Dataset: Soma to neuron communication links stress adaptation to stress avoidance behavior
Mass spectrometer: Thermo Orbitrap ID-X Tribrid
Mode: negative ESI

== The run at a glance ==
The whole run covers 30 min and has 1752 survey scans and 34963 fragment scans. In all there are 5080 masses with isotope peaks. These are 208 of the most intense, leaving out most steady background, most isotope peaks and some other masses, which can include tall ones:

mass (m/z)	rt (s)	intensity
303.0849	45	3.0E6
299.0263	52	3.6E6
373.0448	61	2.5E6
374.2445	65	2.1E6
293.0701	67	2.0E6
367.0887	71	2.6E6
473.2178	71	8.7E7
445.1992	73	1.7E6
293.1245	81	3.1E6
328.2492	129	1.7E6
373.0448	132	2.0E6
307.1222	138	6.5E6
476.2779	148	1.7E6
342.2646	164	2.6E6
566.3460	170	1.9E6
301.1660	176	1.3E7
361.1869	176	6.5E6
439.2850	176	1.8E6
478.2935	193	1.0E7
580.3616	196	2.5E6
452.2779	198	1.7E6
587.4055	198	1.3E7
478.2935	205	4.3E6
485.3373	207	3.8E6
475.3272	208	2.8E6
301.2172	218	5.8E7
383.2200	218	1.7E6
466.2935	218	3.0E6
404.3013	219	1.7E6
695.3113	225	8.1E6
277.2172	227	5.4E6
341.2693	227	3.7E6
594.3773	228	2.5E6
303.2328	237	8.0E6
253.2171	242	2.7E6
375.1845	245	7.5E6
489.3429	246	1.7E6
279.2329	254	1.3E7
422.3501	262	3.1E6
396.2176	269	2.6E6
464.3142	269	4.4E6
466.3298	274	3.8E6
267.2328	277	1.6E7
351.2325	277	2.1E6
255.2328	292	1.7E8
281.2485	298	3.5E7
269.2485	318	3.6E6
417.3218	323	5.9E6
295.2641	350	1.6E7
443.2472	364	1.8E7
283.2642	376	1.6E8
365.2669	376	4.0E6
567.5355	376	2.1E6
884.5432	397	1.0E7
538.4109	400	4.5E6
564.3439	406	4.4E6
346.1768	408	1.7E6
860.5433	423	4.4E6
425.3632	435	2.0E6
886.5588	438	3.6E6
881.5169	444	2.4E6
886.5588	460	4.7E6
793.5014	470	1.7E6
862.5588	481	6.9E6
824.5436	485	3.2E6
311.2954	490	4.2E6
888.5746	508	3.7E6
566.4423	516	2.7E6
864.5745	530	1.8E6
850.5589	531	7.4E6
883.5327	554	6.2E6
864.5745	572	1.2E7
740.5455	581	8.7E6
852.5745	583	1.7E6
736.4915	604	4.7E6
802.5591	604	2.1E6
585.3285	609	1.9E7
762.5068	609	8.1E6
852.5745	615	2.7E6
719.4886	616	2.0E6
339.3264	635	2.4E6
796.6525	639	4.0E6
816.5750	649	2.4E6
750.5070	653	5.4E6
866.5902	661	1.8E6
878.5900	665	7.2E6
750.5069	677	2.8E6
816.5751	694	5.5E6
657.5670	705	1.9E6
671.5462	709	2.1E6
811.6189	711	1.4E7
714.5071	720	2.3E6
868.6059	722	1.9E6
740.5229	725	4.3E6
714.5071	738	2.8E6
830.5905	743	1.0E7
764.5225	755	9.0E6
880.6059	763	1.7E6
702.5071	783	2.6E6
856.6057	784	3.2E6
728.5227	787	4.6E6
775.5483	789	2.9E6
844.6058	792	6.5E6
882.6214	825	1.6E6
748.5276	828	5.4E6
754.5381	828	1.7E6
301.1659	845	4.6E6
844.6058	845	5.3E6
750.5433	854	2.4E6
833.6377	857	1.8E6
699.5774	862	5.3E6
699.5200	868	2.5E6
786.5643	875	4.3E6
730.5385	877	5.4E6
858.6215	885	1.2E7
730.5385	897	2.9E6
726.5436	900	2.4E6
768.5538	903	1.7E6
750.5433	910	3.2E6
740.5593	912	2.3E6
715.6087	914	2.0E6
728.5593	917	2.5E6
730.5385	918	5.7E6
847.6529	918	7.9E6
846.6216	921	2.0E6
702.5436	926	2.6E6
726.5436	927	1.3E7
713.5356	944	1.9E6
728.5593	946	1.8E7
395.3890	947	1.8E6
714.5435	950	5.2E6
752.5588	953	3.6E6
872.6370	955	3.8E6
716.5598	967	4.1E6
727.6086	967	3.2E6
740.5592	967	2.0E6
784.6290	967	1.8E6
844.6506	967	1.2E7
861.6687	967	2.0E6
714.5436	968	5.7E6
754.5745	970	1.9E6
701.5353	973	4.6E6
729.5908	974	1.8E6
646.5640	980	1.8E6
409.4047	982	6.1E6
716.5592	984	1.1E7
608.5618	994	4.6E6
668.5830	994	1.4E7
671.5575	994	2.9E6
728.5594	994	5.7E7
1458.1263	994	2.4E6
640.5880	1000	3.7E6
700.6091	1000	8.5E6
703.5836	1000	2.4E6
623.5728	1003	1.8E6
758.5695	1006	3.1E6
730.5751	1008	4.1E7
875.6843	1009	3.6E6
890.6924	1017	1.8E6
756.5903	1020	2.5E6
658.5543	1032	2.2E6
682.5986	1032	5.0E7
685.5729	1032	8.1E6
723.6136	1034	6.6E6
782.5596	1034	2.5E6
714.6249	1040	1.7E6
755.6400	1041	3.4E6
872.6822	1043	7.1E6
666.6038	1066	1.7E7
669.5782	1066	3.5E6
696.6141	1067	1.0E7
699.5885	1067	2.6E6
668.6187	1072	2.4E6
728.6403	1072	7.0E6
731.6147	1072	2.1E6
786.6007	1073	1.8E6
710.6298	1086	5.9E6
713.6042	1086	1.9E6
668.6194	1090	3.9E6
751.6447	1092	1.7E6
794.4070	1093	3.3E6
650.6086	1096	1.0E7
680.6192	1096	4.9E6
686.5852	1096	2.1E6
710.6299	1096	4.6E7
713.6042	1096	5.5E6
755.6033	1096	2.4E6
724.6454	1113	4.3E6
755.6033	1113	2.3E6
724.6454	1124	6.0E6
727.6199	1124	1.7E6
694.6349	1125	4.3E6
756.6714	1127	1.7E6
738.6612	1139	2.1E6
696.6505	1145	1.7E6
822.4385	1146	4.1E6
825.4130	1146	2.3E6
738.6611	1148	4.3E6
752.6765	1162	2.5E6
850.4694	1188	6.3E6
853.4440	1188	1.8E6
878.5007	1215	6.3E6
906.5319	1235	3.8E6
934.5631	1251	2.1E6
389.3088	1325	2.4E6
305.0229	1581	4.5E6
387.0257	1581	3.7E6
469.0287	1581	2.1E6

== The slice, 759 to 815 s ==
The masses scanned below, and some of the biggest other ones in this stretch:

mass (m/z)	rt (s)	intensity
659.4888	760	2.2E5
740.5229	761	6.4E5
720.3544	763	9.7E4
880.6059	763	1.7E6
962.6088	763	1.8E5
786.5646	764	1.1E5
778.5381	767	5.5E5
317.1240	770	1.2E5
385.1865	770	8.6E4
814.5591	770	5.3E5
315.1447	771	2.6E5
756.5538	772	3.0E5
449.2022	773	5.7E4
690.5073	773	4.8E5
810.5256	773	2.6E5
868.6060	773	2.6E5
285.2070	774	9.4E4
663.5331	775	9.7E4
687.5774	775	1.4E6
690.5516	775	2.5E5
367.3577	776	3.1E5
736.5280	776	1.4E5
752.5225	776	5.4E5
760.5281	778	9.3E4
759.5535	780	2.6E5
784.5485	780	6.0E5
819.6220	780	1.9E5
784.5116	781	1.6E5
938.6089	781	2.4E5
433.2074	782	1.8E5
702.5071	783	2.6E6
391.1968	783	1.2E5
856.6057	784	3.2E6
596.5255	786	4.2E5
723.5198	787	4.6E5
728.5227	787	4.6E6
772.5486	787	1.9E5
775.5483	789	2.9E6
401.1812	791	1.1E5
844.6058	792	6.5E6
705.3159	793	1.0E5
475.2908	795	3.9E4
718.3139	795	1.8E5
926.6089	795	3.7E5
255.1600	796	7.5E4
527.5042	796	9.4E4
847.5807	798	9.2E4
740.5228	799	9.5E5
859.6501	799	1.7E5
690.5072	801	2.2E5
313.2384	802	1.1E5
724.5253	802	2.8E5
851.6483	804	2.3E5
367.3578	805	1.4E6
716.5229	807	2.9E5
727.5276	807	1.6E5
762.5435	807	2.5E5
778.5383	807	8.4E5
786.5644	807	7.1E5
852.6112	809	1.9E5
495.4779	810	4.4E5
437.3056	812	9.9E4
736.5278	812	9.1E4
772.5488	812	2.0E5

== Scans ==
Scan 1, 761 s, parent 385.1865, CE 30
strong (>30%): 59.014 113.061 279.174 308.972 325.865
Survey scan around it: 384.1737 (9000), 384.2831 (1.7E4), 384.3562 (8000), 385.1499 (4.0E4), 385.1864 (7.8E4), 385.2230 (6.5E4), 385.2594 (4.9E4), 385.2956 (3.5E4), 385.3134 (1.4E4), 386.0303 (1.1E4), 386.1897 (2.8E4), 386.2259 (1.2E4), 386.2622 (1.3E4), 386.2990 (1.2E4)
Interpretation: Ion formula probably C19H29O8-. This scan alone may not settle the call. The spectrum may be mixed.
Assigned peaks:
  m/z 113.061 C6H9O2-
  m/z 59.014 C2H3O2-

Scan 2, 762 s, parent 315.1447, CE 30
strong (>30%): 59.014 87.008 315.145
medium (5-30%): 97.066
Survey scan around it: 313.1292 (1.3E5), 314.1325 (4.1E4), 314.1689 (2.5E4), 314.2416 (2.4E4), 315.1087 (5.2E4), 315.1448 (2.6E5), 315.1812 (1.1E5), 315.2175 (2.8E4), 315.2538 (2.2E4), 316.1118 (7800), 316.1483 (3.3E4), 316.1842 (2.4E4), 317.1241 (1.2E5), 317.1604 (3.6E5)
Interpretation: Ion formula probably C15H23O7-.
Assigned peaks:
  m/z 315.145 precursor
  m/z 97.066 C6H9O-
  m/z 87.008 C3H3O3-
  m/z 59.014 C2H3O2-

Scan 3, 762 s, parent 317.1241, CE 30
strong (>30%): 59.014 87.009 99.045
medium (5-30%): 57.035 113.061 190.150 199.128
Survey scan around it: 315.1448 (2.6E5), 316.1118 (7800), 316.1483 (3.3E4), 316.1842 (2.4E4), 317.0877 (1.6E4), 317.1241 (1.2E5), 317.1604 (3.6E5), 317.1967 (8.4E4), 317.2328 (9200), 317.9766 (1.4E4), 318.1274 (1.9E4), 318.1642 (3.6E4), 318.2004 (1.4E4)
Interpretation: Ion formula probably C14H21O8-. The spectrum may be mixed.
Assigned peaks:
  m/z 113.061 C6H9O2-
  m/z 99.045 C5H7O2-
  m/z 87.009 C3H3O3-
  m/z 59.014 C2H3O2-
  m/z 57.035 C3H5O-

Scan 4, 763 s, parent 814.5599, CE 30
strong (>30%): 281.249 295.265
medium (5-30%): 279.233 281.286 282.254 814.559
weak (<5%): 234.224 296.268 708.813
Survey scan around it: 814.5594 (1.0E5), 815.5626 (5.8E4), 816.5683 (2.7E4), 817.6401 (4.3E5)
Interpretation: A weak lead: PS 38:2, C44H82NO10P, [M-H]-.
Assigned peaks:
  m/z 814.559 precursor
  m/z 295.265 C19H35O2-
  m/z 281.286 C19H37O-
  m/z 281.249 C18H33O2-
  m/z 279.233 C18H31O2-
  m/z 234.224 C16H28N-

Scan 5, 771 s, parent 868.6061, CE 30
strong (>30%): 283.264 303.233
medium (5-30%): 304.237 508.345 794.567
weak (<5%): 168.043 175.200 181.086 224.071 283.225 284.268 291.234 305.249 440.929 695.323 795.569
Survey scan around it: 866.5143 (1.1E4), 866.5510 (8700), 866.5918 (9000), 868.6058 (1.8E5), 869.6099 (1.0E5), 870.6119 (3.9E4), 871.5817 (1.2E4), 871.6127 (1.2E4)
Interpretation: Lipid: PC 18:0_20:4 (C46H84NO8P, [M+CH3COO]-).
Assigned peaks:
  m/z 303.233 C20H31O2-
  m/z 283.264 C18H35O2-

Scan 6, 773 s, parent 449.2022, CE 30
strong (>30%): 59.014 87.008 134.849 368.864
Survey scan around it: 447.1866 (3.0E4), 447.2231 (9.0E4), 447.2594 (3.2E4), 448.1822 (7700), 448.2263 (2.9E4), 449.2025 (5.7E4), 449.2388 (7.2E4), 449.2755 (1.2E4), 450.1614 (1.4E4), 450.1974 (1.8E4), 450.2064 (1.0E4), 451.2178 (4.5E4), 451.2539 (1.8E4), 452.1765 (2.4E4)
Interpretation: The ion is C20H33O11-.
Assigned peaks:
  m/z 87.008 C3H3O3-
  m/z 59.014 C2H3O2-

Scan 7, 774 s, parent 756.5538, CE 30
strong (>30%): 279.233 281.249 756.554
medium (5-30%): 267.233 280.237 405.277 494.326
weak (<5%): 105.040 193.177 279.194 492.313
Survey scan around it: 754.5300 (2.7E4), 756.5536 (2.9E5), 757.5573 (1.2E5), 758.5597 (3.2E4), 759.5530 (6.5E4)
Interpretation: Ion C42H79NO8P-, likely [M-H]- of C42H80NO8P; structure open. Likely class: Glycerophospholipids.
Assigned peaks:
  m/z 756.554 precursor
  m/z 494.326 C24H49NO7P-
  m/z 405.277 C21H42O5P-
  m/z 281.249 C18H33O2-
  m/z 279.233 C18H31O2-
  m/z 267.233 C17H31O2-

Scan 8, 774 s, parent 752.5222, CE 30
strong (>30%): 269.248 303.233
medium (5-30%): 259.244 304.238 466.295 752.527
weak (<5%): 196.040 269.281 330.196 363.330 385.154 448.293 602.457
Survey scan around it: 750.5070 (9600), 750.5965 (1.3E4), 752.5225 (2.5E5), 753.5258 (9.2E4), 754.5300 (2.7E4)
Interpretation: Ion C42H75NO8P-, likely [M-H]- of C42H76NO8P; structure open. Likely class: Glycerophospholipids.
Assigned peaks:
  m/z 752.527 precursor
  m/z 466.295 C22H45NO7P-
  m/z 303.233 C20H31O2-
  m/z 269.248 C17H33O2-
  m/z 259.244 C19H31-

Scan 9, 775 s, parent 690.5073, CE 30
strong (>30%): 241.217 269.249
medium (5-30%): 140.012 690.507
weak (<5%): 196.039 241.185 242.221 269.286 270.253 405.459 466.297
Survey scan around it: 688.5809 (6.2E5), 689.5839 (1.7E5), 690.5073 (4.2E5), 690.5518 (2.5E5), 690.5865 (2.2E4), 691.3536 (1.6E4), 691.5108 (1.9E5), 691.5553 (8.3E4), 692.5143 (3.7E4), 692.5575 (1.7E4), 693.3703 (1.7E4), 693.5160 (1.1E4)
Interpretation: Level 3: PE 15:0_17:0 | C37H74NO8P | [M-H]-.
Assigned peaks:
  m/z 690.507 precursor
  m/z 269.249 C17H33O2-
  m/z 241.217 C15H29O2-
  m/z 140.012 C2H7NO4P-

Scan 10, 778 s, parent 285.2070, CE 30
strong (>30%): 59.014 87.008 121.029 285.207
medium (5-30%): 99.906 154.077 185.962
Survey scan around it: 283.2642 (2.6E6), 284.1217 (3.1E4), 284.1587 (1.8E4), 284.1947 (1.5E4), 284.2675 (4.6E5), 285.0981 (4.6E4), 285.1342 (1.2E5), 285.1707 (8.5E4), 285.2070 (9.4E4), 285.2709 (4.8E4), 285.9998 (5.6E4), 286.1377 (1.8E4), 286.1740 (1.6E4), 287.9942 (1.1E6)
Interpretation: Ion formula probably C16H29O4-. The spectrum may be mixed.
Assigned peaks:
  m/z 285.207 precursor
  m/z 121.029 C7H5O2-
  m/z 87.008 C3H3O3-
  m/z 59.014 C2H3O2-

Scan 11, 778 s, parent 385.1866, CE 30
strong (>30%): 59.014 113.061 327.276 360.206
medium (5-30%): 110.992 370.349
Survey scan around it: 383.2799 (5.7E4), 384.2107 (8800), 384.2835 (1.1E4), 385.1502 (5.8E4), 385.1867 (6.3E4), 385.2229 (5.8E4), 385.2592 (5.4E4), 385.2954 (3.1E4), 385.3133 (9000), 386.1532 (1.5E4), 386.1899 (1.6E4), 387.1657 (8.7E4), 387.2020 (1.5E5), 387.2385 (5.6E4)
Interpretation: Ion formula probably C19H29O8-. This scan alone may not settle the call. The spectrum may be mixed.
Assigned peaks:
  m/z 113.061 C6H9O2-
  m/z 59.014 C2H3O2-

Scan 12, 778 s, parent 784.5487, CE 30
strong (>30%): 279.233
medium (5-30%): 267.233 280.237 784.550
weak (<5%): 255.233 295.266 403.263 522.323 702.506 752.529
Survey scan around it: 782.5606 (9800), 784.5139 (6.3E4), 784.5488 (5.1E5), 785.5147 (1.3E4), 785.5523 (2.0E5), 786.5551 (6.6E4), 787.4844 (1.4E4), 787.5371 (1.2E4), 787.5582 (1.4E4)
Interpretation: Ion C43H79NO9P-, likely [M-H]- of C43H80NO9P; structure open. Likely class: Glycerophospholipids.
Assigned peaks:
  m/z 784.550 precursor
  m/z 279.233 C18H31O2-
  m/z 267.233 C17H31O2-
  m/z 255.233 C16H31O2-
Chance of each structure for C43H80NO9P [M-H]-:
  5% CCCCCC=CCC=CCCCCCCCC(=O)OC(COC(C)=O)COP(=O)(O)OCCNC(=O)CCCCCCCCCCCCCCCCC
  3% CCCCCC=CCC=CCCCCCCCC(=O)OCC(COP(=O)(O)OCCNC(=O)CCCCCCCCC)OC(=O)CCCCCCCCC
  3% CCCCCC=CCC=CCCCCCCCC(=O)OCC(COP(=O)(O)OCCNC(=O)CCCCC)OC(=O)CCCCCCCCCCCCC
  89% other

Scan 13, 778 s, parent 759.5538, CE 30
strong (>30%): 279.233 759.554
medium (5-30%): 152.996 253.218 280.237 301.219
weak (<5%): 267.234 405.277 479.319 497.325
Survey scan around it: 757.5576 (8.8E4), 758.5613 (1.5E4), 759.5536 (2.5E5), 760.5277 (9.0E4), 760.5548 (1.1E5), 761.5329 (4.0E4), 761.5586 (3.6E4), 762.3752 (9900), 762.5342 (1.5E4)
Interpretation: Ion formula probably C42H80O9P-.
Assigned peaks:
  m/z 759.554 precursor
  m/z 405.277 C21H42O5P-
  m/z 279.233 C18H31O2-
  m/z 253.218 C16H29O2-
  m/z 152.996 C3H6O5P-

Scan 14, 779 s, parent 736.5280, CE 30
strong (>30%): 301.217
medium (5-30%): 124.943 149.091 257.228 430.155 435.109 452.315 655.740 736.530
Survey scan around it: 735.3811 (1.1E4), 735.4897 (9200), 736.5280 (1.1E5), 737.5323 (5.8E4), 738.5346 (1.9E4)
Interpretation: Ion formula probably C42H75NO7P-.
Assigned peaks:
  m/z 736.530 precursor
  m/z 452.315 C22H47NO6P-
  m/z 301.217 C20H29O2-
  m/z 257.228 C19H29-

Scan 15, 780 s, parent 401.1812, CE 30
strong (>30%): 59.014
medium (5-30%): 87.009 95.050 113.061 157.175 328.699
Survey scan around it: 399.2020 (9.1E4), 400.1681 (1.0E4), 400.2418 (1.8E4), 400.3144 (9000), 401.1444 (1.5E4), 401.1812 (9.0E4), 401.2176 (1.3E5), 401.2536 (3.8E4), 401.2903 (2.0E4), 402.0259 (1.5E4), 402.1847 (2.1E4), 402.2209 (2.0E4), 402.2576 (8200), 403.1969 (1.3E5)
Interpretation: The ion is C19H29O9-.
Assigned peaks:
  m/z 113.061 C6H9O2-
  m/z 95.050 C6H7O-
  m/z 87.009 C3H3O3-
  m/z 59.014 C2H3O2-

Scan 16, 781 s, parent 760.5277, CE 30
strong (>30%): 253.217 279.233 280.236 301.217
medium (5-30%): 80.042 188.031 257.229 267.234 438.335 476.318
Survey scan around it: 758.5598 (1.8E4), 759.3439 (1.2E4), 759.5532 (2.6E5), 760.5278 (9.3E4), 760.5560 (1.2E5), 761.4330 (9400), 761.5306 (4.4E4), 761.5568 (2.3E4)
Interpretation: Ion C44H75NO7P-, likely [M-H]- of C44H76NO7P; structure open. Likely class: Glycerophospholipids.
Assigned peaks:
  m/z 438.335 C22H49NO5P-
  m/z 301.217 C20H29O2-
  m/z 279.233 C18H31O2-
  m/z 267.234 C17H31O2-
  m/z 253.217 C16H29O2-

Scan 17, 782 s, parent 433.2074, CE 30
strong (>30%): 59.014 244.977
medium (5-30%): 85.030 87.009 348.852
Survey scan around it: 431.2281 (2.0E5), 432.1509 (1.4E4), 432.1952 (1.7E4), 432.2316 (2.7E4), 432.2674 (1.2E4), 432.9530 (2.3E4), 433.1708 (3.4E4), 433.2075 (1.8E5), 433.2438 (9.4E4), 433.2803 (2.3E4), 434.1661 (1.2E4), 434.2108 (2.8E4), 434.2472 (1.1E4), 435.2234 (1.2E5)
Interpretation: The ion is C20H33O10-.
Assigned peaks:
  m/z 87.009 C3H3O3-
  m/z 85.030 C4H5O2-
  m/z 59.014 C2H3O2-

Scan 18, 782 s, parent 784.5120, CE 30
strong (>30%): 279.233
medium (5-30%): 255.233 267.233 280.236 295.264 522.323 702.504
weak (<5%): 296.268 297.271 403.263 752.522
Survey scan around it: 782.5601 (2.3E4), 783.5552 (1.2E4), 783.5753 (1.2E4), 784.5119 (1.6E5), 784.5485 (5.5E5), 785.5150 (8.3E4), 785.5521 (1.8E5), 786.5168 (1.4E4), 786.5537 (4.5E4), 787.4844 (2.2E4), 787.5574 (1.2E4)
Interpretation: Ion C42H75NO10P-, likely [M-H]- of C42H76NO10P; structure open. Likely class: Glycerophospholipids.
Assigned peaks:
  m/z 295.264 C19H35O2-
  m/z 279.233 C18H31O2-
  m/z 267.233 C17H31O2-
  m/z 255.233 C16H31O2-

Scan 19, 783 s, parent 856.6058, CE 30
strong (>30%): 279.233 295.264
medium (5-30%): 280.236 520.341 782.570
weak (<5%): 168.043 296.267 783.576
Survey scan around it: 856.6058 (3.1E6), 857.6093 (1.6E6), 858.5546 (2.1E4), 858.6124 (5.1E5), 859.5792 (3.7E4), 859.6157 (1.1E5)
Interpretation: PC 18:2_19:1, C45H84NO8P, [M+CH3COO]-; phosphatidylcholine by its class-specific fragments.
Assigned peaks:
  m/z 782.570 C44H81NO8P- (C3H6O2 lost)
  m/z 520.341 C26H51NO7P-
  m/z 295.264 C19H35O2-
  m/z 279.233 C18H31O2-

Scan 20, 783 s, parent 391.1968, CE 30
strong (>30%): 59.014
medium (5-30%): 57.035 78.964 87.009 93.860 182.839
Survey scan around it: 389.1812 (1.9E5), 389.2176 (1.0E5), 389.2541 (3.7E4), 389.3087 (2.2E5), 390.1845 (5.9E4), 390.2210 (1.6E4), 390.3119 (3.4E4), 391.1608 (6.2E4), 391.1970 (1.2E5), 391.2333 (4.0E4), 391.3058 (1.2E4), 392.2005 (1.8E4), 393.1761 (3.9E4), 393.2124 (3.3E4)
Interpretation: The ion is C18H31O9-.
Assigned peaks:
  m/z 87.009 C3H3O3-
  m/z 59.014 C2H3O2-
  m/z 57.035 C3H5O-

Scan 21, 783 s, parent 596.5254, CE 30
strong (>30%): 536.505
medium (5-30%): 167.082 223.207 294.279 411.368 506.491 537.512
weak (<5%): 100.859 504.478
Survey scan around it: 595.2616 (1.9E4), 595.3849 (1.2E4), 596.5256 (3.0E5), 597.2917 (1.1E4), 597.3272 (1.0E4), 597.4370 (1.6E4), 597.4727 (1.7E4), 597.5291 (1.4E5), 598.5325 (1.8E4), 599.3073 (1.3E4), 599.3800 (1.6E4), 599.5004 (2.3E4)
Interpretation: Ion C36H70NO5-, likely [M+CH3COO]- of C34H67NO3; structure open. Likely class: Sphingolipids.
Assigned peaks:
  m/z 536.505 C34H66NO3- (C2H4O2 lost)
  m/z 504.478 C33H62NO2- (C3H8O3 lost)
  m/z 294.279 C19H36NO-
  m/z 223.207 C15H27O-

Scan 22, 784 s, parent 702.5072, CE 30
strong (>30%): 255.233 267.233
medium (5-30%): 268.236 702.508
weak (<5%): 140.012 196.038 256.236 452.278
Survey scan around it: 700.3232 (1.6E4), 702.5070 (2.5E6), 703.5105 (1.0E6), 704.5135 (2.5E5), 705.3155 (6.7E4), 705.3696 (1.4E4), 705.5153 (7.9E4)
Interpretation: Fragments are those of a phosphatidylethanolamine. Mass fits PE 16:0_17:1, C38H74NO8P, as [M-H]-. Chain lengths come from the fragments; sn-positions and double-bond positions are open.
Assigned peaks:
  m/z 702.508 precursor
  m/z 452.278 C21H43NO7P-
  m/z 267.233 C17H31O2-
  m/z 255.233 C16H31O2-

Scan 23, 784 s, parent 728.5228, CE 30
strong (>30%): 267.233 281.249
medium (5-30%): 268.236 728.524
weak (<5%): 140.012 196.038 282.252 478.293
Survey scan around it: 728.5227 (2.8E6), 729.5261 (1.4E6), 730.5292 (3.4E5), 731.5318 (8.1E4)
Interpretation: Fragments are those of a phosphatidylethanolamine. Mass fits PE 17:1_18:1, C40H76NO8P, as [M-H]-. Chain lengths come from the fragments; sn-positions and double-bond positions are open.
Assigned peaks:
  m/z 728.524 precursor
  m/z 281.249 C18H33O2-
  m/z 267.233 C17H31O2-
  m/z 140.012 C2H7NO4P-

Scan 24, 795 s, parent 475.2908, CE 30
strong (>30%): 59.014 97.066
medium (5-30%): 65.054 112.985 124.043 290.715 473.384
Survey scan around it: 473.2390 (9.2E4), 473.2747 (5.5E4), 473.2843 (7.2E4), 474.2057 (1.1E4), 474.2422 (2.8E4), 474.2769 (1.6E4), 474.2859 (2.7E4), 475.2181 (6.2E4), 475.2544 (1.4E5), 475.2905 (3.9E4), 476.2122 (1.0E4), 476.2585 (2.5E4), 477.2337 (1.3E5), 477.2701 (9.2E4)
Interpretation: Ion formula probably C24H43O9-. Another ion of the same compound would help confirm this. The spectrum may be mixed.
Assigned peaks:
  m/z 97.066 C6H9O-
  m/z 59.014 C2H3O2-

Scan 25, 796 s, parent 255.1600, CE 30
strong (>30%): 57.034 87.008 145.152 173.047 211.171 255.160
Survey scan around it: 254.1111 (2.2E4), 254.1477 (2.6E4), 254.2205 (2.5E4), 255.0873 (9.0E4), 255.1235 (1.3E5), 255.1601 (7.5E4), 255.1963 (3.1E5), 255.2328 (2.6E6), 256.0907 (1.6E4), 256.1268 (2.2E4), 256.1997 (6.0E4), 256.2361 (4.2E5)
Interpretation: Ion formula probably C14H23O4-. The spectrum may be mixed.
Assigned peaks:
  m/z 255.160 precursor
  m/z 211.171 C13H23O2- (CO2 lost)
  m/z 87.008 C3H3O3-
  m/z 57.034 C3H5O-

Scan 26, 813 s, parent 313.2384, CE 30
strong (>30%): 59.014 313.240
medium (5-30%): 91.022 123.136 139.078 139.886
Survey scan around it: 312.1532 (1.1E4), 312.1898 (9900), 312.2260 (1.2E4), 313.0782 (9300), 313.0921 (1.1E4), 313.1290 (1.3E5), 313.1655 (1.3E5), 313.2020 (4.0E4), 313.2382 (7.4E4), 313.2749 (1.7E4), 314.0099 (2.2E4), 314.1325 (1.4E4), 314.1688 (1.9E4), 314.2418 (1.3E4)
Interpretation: Ion formula probably C18H33O4-. The spectrum may be mixed.
Assigned peaks:
  m/z 313.240 precursor
  m/z 59.014 C2H3O2-

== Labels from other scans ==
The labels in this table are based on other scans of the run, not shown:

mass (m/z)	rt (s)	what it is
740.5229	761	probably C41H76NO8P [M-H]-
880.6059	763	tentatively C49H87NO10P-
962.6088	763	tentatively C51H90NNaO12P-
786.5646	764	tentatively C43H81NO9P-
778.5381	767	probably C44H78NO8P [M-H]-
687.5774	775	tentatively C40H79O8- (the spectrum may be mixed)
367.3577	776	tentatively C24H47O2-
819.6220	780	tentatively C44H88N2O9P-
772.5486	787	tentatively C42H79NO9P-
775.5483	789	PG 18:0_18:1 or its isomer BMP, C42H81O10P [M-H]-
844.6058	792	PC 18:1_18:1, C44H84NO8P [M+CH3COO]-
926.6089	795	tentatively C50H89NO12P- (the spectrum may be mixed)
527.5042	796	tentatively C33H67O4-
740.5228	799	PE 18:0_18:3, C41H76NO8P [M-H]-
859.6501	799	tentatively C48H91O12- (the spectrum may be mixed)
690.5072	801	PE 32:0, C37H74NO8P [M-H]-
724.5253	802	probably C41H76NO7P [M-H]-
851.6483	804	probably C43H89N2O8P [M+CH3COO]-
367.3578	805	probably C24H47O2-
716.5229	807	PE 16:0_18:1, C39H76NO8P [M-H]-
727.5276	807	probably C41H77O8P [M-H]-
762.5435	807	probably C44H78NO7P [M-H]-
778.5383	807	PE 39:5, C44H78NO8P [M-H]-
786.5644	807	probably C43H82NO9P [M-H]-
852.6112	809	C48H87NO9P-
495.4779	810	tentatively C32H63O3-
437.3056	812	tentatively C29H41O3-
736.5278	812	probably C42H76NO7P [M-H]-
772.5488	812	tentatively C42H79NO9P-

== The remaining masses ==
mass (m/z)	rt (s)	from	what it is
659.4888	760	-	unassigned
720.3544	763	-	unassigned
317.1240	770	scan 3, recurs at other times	tentatively C14H21O8- (the spectrum may be mixed) (perhaps background, or a peak's tail)
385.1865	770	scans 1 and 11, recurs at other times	tentatively C19H29O8- (the spectrum may be mixed) (perhaps background, or a peak's tail)
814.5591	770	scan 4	tentatively PS 38:2, C44H82NO10P [M-H]-
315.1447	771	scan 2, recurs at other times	tentatively C15H23O7- (perhaps background, or a peak's tail)
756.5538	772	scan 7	probably C42H80NO8P [M-H]-
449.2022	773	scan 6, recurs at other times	C20H33O11- (perhaps background, or a peak's tail)
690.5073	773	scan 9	PE 15:0_17:0, C37H74NO8P [M-H]-
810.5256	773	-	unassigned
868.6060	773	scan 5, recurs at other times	PC 18:0_20:4, C46H84NO8P [M+CH3COO]- (perhaps background, or a peak's tail)
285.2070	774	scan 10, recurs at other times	tentatively C16H29O4- (the spectrum may be mixed) (perhaps background, or a peak's tail)
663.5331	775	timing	probably [M+Cl]- of the molecule that gives 687.5774 (tentatively C38H76O6)
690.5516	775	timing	probably [M+NO3]- of the molecule that gives 687.5774 (tentatively C38H76O6)
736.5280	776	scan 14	tentatively C42H75NO7P-
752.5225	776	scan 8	probably C42H76NO8P [M-H]-
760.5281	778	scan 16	probably C44H76NO7P [M-H]-
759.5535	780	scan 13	tentatively C42H80O9P-
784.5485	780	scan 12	probably C43H80NO9P [M-H]-
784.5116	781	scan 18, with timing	probably C42H76NO10P [M-H]-, though it may just be [M-H+CH3COONa]- of the molecule that gives 702.5071 (PE 16:0_17:1)
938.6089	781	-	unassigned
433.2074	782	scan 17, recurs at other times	C20H33O10- (perhaps background, or a peak's tail)
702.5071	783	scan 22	PE 16:0_17:1, C38H74NO8P [M-H]-
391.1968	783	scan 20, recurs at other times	C18H31O9- (perhaps background, or a peak's tail)
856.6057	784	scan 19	PC 18:2_19:1, C45H84NO8P [M+CH3COO]-
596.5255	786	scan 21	probably C34H67NO3 [M+CH3COO]-
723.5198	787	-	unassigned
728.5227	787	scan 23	PE 17:1_18:1, C40H76NO8P [M-H]-
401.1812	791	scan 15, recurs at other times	C19H29O9- (perhaps background, or a peak's tail)
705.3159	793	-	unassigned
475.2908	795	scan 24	tentatively C24H43O9- (the spectrum may be mixed)
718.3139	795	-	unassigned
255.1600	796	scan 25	tentatively C14H23O4- (the spectrum may be mixed)
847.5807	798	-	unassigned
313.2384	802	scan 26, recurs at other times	tentatively C18H33O4- (the spectrum may be mixed) (perhaps background, or a peak's tail)

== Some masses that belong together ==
- At 775 s, 3 masses probably come from one molecule, C38H76O6: 687.5774 [M+CH3COO]-, 663.5331 [M+Cl]- and 690.5516 [M+NO3]-.